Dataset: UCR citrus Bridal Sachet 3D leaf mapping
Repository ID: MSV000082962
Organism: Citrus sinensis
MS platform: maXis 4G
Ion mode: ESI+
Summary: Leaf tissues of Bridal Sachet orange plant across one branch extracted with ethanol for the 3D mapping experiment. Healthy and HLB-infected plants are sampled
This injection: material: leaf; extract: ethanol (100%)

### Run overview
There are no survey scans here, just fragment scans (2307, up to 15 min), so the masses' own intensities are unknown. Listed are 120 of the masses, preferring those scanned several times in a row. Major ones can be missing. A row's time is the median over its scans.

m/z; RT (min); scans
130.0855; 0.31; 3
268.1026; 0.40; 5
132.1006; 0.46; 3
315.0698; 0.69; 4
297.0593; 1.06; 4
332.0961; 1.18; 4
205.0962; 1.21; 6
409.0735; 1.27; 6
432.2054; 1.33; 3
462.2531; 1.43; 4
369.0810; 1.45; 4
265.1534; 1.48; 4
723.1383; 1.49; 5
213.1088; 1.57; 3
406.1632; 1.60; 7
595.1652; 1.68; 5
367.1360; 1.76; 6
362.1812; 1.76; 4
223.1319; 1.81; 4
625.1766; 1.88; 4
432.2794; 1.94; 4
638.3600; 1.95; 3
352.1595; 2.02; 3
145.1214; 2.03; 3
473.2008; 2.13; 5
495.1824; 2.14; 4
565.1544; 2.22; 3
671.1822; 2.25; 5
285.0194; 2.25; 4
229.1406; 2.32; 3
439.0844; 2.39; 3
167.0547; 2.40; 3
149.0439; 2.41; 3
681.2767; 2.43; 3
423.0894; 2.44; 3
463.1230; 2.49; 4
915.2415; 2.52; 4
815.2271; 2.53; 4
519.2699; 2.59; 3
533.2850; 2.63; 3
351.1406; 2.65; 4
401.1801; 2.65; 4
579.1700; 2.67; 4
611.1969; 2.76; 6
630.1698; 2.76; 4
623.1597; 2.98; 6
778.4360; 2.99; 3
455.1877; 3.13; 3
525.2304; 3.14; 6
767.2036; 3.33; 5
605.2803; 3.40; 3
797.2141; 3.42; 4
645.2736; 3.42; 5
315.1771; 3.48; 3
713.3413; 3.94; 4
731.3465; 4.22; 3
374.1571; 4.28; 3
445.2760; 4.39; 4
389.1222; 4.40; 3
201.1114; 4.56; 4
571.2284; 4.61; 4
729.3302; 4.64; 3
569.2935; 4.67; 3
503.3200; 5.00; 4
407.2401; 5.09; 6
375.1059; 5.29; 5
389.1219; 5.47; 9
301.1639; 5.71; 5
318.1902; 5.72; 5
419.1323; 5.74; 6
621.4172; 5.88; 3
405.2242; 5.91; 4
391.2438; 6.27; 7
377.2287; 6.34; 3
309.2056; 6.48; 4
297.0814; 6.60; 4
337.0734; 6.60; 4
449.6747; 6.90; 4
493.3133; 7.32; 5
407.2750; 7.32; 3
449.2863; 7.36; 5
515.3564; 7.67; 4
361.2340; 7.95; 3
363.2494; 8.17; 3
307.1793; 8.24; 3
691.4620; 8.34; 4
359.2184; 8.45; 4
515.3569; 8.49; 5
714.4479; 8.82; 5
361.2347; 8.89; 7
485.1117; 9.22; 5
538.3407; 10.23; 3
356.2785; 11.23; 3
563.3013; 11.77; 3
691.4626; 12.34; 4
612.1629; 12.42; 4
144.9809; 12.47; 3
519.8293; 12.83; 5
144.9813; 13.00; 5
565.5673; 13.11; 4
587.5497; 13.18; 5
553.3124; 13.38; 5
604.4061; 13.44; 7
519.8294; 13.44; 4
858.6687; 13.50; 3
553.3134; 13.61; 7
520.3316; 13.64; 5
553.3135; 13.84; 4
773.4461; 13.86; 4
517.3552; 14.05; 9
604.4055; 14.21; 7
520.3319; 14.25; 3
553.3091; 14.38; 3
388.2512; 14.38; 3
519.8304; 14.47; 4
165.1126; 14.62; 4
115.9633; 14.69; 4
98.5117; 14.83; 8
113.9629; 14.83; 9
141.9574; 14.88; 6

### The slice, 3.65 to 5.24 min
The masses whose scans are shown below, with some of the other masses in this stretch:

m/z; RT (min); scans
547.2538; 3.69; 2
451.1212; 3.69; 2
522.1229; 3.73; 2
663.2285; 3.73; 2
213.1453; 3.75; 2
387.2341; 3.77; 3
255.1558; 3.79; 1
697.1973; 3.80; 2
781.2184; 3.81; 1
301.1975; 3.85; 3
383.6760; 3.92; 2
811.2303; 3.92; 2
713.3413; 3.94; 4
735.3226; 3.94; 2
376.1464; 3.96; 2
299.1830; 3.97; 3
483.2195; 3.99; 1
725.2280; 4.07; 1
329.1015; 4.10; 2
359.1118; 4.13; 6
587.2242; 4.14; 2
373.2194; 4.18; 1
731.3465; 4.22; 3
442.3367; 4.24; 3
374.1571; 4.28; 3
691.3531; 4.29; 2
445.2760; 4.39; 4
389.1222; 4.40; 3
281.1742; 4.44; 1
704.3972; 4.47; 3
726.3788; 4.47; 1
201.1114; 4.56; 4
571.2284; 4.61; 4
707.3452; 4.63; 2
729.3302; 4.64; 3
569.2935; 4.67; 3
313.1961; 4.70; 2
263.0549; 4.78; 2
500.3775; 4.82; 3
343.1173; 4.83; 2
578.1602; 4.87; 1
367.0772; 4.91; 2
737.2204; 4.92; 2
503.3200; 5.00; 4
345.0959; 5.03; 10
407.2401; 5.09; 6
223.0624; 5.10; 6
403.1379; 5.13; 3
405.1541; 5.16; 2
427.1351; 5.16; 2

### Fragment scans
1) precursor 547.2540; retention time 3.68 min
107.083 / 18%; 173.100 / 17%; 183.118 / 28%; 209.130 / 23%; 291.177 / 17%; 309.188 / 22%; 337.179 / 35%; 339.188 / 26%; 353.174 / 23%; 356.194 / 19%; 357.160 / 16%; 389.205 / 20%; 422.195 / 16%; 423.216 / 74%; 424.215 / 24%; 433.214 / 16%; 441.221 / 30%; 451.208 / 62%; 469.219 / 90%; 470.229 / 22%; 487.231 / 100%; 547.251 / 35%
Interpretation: Ion formula probably C29H39O10+. (p = 0.58).
Peak assignments:
209.130 = C16H17+
291.177 = C14H27O6+
309.188 = C14H29O7+
337.179 = C22H25O3+
353.174 = C22H25O4+
423.216 = C26H31O5+
451.208 = C27H31O6+
469.219 = C27H33O7+
487.231 = C27H35O8+
547.251 = C29H39O10+ (precursor)
Chance of each structure for C29H38O10 [M+H]+:
0.06 C=C1C2CCC3(C)C(C4=CC(O)OC4=O)OC(=O)CC13OC1CC(OC(C)=O)C(C)(C)C(CC(=O)OC)C12C
0.04 C=C1C2CCC3(C)C(C4=CC(=O)OC4O)OC(=O)CC13OC1CC(OC(C)=O)C(C)(C)C(CC(=O)OC)C12C
0.90 not listed

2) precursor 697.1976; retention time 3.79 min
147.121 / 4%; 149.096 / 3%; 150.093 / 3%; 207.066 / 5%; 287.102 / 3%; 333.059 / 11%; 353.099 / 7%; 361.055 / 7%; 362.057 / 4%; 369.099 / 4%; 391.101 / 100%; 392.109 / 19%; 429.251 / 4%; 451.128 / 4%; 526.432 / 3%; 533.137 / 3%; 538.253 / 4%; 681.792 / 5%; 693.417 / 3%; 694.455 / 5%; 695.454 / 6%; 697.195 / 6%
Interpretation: Ion formula probably C31H37O18+. (p = 0.81).
Peak assignments:
207.066 = C11H11O4+
333.059 = C16H13O8+
353.099 = C20H17O6+
361.055 = C17H13O9+
391.101 = C19H19O9+
697.195 = C31H37O18+ (precursor)
Chance of each structure for C31H36O18 [M+H]+:
0.19 COc1cc(-c2oc3c(OC)c(O)c(OC)c(OC)c3c(=O)c2OC2OC(COC(=O)CC(C)(O)CC(=O)O)C(O)C(O)C2O)ccc1O
0.81 not listed

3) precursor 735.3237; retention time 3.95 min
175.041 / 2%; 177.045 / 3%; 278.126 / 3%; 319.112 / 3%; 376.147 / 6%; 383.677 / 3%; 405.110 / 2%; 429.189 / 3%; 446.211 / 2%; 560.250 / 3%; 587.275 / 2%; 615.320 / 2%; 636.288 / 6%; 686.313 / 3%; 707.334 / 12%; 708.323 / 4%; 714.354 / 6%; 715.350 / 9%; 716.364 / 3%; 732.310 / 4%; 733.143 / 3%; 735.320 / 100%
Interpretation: Ion formula probably C37H44N8NaO7+. This scan alone may not settle the call. (p = 0.81)

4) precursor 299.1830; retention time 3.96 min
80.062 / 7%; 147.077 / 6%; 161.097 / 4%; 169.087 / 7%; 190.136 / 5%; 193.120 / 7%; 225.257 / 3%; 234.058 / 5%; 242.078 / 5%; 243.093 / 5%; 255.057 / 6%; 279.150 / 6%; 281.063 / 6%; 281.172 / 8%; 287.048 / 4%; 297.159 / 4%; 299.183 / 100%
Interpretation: Ion formula probably C16H27O5+. This scan alone may not settle the call.

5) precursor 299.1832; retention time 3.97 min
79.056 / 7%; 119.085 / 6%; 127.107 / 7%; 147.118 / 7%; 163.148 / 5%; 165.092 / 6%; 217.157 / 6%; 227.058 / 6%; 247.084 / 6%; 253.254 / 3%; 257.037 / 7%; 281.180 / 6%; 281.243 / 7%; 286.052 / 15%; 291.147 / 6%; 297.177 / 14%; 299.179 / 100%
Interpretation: Small ions: 163.148 C12H19+, 119.085 C9H11+.

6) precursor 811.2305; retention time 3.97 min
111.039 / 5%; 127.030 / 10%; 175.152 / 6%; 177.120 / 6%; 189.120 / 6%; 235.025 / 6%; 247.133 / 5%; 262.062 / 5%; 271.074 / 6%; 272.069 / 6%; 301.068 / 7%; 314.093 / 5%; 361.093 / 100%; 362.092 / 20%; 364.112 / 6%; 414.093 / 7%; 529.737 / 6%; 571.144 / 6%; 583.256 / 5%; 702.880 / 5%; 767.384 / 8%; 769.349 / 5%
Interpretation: Ion formula probably C36H43O21+. This scan alone may not settle the call. (p = 0.79).
Peak assignments:
235.025 = C11H7O6+
247.133 = C15H19O3+
271.074 = C19H11O2+
301.068 = C16H13O6+
583.256 = C32H39O10+

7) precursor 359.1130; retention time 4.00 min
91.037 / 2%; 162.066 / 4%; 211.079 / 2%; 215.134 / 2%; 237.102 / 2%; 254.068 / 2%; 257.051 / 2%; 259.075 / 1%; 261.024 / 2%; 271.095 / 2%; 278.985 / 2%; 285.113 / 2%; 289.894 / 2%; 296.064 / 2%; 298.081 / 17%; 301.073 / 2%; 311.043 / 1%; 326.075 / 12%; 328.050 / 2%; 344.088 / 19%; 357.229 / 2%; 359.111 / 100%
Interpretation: C19H19O7+; most likely C19H18O7 as [M+H]+. No structure assigned. (p = 0.87).
Peak assignments:
91.037 = C3H7O3+
259.075 = C18H11O2+
271.095 = C16H15O4+
285.113 = C17H17O4+
359.111 = C19H19O7+ (precursor)
Chance of each structure for C19H18O7 [M+H]+:
0.10 3'-Hydroxy-4',5',7,8-tetramethoxyflavone, COc1cc(-c2cc(=O)c3ccc(OC)c(OC)c3o2)cc(O)c1OC
0.05 COc1ccc(-c2coc3c(OC)c(O)c(OC)cc3c2=O)cc1OC
0.03 8-hydroxy-7,3',4',5'-tetramethoxyflavone, COc1cc(-c2cc(=O)c3ccc(OC)c(O)c3o2)cc(OC)c1OC
0.82 not listed

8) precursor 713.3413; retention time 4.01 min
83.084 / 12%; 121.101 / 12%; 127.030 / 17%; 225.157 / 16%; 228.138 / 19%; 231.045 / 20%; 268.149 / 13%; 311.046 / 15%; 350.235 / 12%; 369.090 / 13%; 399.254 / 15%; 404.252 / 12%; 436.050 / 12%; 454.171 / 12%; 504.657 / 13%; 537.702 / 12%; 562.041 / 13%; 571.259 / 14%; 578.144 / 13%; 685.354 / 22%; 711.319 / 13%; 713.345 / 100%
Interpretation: C37H45N8O7+; most likely C37H44N8O7 as [M+H]+. No structure assigned. This scan alone may not settle the call. (p = 0.93).
Peak assignments:
83.084 = C6H11+
121.101 = C9H13+
228.138 = C15H18NO+
350.235 = C21H28N5+
713.345 = C37H45N8O7+ (precursor)
Chance of each structure for C37H44N8O7 [M+H]+:
0.19 CC1NC(=O)CNC(=O)CNC(=O)C(Cc2ccccc2)NC(=O)C(Cc2c[nH]c3ccccc23)NC(=O)C2CCCN2C(=O)C2CCCN2C1=O (in silico)
0.81 not listed

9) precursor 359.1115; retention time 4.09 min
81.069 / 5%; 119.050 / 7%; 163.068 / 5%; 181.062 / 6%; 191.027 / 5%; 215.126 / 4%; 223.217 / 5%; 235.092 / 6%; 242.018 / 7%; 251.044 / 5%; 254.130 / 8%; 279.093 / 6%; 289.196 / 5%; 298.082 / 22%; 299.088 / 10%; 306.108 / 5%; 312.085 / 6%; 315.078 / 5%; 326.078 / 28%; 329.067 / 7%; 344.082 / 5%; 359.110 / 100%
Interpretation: C19H19O7+; most likely C19H18O7 as [M+H]+. No structure assigned. (p = 0.81).
Peak assignments:
81.069 = C6H9+
119.050 = C8H7O+
329.067 = C17H13O7+
359.110 = C19H19O7+ (precursor)

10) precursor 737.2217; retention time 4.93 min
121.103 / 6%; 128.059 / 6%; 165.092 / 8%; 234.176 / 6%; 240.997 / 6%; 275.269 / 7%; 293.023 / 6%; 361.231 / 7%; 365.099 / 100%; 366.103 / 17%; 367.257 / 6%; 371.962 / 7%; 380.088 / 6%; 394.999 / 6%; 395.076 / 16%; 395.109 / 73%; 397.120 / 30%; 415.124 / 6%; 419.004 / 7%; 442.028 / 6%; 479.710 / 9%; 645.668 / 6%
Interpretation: Ion formula probably C32H42NaO18+. This scan alone may not settle the call. (p = 0.82).
Peak assignments:
240.997 = C9H5O8+
361.231 = C20H34NaO4+
367.257 = C23H36NaO2+
415.124 = C18H23O11+

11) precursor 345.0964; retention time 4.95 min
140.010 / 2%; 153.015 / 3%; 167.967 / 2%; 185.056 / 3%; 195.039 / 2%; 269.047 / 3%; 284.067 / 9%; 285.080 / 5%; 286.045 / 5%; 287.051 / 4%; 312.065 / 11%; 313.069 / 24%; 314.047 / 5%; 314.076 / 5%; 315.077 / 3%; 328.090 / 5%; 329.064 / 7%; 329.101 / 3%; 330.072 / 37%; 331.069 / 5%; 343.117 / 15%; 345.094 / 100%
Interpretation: Tentatively Eupatorin, COc1ccc(-c2cc(=O)c3c(O)c(OC)c(OC)cc3o2)cc1O (C18H16O7, [M+H]+). (p = 0.56).
Peak assignments:
287.051 = C15H11O6+
313.069 = C17H13O6+
329.064 = C17H13O7+
345.094 = C18H17O7+ (precursor)
Chance of each structure for C18H16O7 [M+H]+:
0.56 Eupatorin, COc1ccc(-c2cc(=O)c3c(O)c(OC)c(OC)cc3o2)cc1O
0.09 Cirsilineol, COc1cc(-c2cc(=O)c3c(O)c(OC)c(OC)cc3o2)ccc1O
0.35 not listed

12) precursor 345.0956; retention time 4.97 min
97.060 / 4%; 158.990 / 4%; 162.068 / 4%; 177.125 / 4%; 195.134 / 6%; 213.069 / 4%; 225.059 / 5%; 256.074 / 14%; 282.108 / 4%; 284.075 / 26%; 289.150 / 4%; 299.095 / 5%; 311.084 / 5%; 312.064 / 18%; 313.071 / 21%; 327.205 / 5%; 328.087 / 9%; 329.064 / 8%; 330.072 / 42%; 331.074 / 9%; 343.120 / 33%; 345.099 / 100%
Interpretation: C18H17O7+; most likely C18H16O7 as [M+H]+. No structure assigned. (p = 0.72).
Peak assignments:
213.069 = C17H9+
313.071 = C17H13O6+
329.064 = C17H13O7+
345.099 = C18H17O7+ (precursor)
Chance of each structure:
0.07 Hirsutidin, COc1cc(O)c2cc(O)c(-c3cc(OC)c(O)c(OC)c3)[o+]c2c1 as [M]+
0.05 COc1cc(-c2oc3cc(O)cc(O)c3c(=O)c2C)cc(OC)c1O as [M+H]+
0.05 Mikanin, COc1ccc(-c2oc3cc(OC)c(OC)c(O)c3c(=O)c2O)cc1 as [M+H]+
0.03 COc1cc(O)c2c(=O)c(O)c(-c3ccc(OC)c(OC)c3)oc2c1 as [M+H]+
0.80 not listed

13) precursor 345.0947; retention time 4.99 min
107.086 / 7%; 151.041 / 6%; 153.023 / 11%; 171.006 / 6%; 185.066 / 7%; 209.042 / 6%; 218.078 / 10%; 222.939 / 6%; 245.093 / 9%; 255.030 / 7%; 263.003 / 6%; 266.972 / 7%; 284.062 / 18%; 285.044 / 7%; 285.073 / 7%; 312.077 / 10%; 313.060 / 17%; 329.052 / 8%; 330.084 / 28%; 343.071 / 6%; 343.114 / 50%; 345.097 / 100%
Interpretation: Ion formula C18H17O7+; adduct and structure open. This scan alone may not settle the call. Much of the strong signal is not assigned to this ion.

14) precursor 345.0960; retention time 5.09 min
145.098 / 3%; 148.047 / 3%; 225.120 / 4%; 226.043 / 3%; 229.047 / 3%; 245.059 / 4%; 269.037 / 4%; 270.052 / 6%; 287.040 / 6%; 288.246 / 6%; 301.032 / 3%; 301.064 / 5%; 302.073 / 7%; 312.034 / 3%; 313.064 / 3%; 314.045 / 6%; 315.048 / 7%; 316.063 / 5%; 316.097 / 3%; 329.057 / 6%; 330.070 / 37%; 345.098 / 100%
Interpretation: C18H17O7+; most likely C18H16O7 as [M+H]+. No structure assigned. (p = 0.84).
Peak assignments:
229.047 = C13H9O4+
245.059 = C17H9O2+
301.032 = C15H9O7+
315.048 = C16H11O7+
345.098 = C18H17O7+ (precursor)
Chance of each structure for C18H16O7 [M+H]+:
0.07 Cirsilineol, COc1cc(-c2cc(=O)c3c(O)c(OC)c(OC)cc3o2)ccc1O
0.06 Xanthomicrol, COc1c(OC)c(O)c2c(=O)cc(-c3ccc(O)cc3)oc2c1OC
0.05 Morin 3,2',4'-trimethyl ether, COc1ccc(-c2oc3cc(O)cc(O)c3c(=O)c2OC)c(OC)c1
0.82 not listed

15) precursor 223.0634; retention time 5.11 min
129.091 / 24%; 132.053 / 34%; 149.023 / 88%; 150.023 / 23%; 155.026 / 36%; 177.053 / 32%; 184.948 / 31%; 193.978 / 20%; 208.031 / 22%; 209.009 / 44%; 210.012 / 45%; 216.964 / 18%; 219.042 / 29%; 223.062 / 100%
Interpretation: Reads as calcium adduct ion (CaC10H15O3+). This scan alone may not settle the call. (p = 0.78)

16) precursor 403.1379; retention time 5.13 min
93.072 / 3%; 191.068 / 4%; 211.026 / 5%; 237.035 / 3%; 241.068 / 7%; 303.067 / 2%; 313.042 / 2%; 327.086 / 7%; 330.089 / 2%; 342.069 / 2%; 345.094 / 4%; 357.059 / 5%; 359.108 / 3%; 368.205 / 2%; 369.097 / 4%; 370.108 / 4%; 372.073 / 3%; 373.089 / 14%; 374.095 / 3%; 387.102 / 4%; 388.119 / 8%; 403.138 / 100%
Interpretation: Ion formula probably C21H23O8+.

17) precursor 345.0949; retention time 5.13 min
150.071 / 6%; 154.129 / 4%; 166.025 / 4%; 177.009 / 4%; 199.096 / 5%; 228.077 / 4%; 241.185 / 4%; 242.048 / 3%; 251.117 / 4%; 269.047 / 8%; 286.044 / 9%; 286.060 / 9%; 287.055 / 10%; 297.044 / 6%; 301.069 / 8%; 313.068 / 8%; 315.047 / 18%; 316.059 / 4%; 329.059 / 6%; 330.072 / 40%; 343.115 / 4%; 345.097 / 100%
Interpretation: C18H17O7+; most likely C18H16O7 as [M+H]+. No structure assigned. (p = 0.82).
Peak assignments:
287.055 = C15H11O6+
301.069 = C16H13O6+
313.068 = C17H13O6+
315.047 = C16H11O7+
345.097 = C18H17O7+ (precursor)
Chance of each structure for C18H16O7 [M+H]+:
0.07 Cirsilineol, COc1cc(-c2cc(=O)c3c(O)c(OC)c(OC)cc3o2)ccc1O
0.03 Eupatorin, COc1ccc(-c2cc(=O)c3c(O)c(OC)c(OC)cc3o2)cc1O
0.90 not listed

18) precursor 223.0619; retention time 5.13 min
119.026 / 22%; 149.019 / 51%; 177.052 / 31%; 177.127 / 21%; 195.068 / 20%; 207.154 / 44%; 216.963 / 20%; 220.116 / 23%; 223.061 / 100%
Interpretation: Reads as calcium adduct ion (CaC10H15O3+). This scan alone may not settle the call. (p = 0.78)

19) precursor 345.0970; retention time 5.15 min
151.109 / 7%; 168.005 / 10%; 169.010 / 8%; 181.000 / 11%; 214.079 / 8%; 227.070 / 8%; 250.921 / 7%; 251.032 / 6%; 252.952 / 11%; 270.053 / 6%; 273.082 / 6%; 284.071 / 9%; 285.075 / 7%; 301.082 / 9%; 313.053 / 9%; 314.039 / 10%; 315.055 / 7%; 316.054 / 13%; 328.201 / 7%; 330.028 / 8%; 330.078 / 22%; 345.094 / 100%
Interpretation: Ion formula probably C18H17O7+.

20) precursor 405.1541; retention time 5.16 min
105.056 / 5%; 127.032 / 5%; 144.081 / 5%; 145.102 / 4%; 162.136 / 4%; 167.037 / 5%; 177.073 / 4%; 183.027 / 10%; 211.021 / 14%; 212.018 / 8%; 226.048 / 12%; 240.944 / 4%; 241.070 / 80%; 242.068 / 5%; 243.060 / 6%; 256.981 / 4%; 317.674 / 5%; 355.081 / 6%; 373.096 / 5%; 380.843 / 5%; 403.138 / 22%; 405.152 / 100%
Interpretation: C21H25O8+; most likely C21H24O8 as [M+H]+. No structure assigned. This scan alone may not settle the call. (p = 0.92).
Peak assignments:
145.102 = C11H13+
183.027 = C8H7O5+
211.021 = C9H7O6+
241.070 = C11H13O6+
405.152 = C21H25O8+ (precursor)
Chance of each structure for C21H24O8 [M+H]+:
0.37 Citromitin, COc1ccc(C2CC(=O)c3c(OC)c(OC)c(OC)c(OC)c3O2)cc1OC
0.05 COc1c(C)cc(C2CC(=O)c3c(OC)c(OC)c(OC)c(OC)c3O2)cc1O
0.05 COc1ccc(C=CC(=O)c2c(O)c(OC)c(OC)c(OC)c2OC)cc1OC
0.53 not listed

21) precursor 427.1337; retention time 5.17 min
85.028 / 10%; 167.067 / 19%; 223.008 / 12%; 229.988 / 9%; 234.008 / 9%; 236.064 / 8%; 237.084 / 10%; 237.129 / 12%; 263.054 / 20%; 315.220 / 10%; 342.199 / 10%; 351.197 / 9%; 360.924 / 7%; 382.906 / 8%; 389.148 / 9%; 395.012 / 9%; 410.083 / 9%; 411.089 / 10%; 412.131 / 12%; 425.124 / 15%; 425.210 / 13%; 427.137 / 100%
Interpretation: Elutes with scan 20, and the two masses fit one molecule, C21H24O8, as [M+H]+ there and [M+Na]+ here. The ion is then C21H24NaO8+.

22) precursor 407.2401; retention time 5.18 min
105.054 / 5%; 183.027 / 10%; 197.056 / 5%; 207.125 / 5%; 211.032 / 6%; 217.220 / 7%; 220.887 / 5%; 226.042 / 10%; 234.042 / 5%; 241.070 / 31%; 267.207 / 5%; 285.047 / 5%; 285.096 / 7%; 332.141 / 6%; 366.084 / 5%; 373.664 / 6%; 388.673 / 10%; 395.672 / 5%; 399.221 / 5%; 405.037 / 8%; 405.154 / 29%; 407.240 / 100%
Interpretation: Small ions: 105.054 C4H9O3+.

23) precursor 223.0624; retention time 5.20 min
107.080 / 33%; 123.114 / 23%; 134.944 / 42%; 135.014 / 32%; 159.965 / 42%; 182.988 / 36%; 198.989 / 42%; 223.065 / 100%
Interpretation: Reads as iron adduct ion (FeC7H19O4+). This scan alone may not settle the call. (p = 0.77)

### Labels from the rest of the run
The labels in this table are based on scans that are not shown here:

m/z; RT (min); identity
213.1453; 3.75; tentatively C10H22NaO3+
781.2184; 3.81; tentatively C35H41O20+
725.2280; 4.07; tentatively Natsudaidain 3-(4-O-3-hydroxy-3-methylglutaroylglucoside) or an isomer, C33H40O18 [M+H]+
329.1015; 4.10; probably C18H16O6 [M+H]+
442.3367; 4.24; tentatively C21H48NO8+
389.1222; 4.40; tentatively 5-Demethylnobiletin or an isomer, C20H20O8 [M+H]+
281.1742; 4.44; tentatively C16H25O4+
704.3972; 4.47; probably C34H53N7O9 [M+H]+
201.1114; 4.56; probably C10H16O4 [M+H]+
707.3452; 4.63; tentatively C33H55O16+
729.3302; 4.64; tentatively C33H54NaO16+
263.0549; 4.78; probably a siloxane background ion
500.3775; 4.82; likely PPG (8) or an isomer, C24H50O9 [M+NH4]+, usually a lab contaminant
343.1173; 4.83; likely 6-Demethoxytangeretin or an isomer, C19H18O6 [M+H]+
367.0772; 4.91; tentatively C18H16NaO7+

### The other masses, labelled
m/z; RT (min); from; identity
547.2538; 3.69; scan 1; tentatively C29H39O10+
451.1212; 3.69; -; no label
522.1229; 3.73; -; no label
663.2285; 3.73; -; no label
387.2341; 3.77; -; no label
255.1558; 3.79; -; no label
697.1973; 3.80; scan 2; tentatively C31H37O18+
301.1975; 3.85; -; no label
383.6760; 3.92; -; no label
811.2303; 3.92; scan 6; tentatively C36H43O21+
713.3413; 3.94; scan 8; probably C37H44N8O7 [M+H]+
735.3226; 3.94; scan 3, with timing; probably [M+Na]+ of the molecule that gives 713.3413 (C37H44N8O7)
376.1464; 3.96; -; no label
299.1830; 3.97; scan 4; tentatively C16H27O5+
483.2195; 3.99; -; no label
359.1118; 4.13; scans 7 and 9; probably C19H18O7 [M+H]+
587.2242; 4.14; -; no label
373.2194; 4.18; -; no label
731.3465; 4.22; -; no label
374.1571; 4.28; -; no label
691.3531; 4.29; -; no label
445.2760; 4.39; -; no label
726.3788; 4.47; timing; probably [M+Na]+ of the molecule that gives 704.3972 (C34H53N7O9)
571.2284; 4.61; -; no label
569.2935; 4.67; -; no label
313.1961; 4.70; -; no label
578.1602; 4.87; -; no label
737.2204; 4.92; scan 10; tentatively C32H42NaO18+
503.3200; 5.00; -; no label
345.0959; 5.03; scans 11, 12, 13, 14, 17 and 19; tentatively Eupatorin, C18H16O7 [M+H]+
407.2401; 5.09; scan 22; no label
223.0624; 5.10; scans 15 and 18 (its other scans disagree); probably a calcium adduct ion
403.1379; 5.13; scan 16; tentatively C21H23O8+
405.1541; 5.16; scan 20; probably C21H24O8 [M+H]+
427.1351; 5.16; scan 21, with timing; probably [M+Na]+ of the molecule that gives 405.1541 (C21H24O8)

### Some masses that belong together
- At 3.94 min, 2 masses probably come from one molecule, C37H44N8O7: 713.3413 [M+H]+ and 735.3226 [M+Na]+.
- At 4.47 min, 2 masses probably come from one molecule, C34H53N7O9: 704.3972 [M+H]+ and 726.3788 [M+Na]+.
- At 5.16 min, 2 masses probably come from one molecule, C21H24O8: 405.1541 [M+H]+ and 427.1351 [M+Na]+.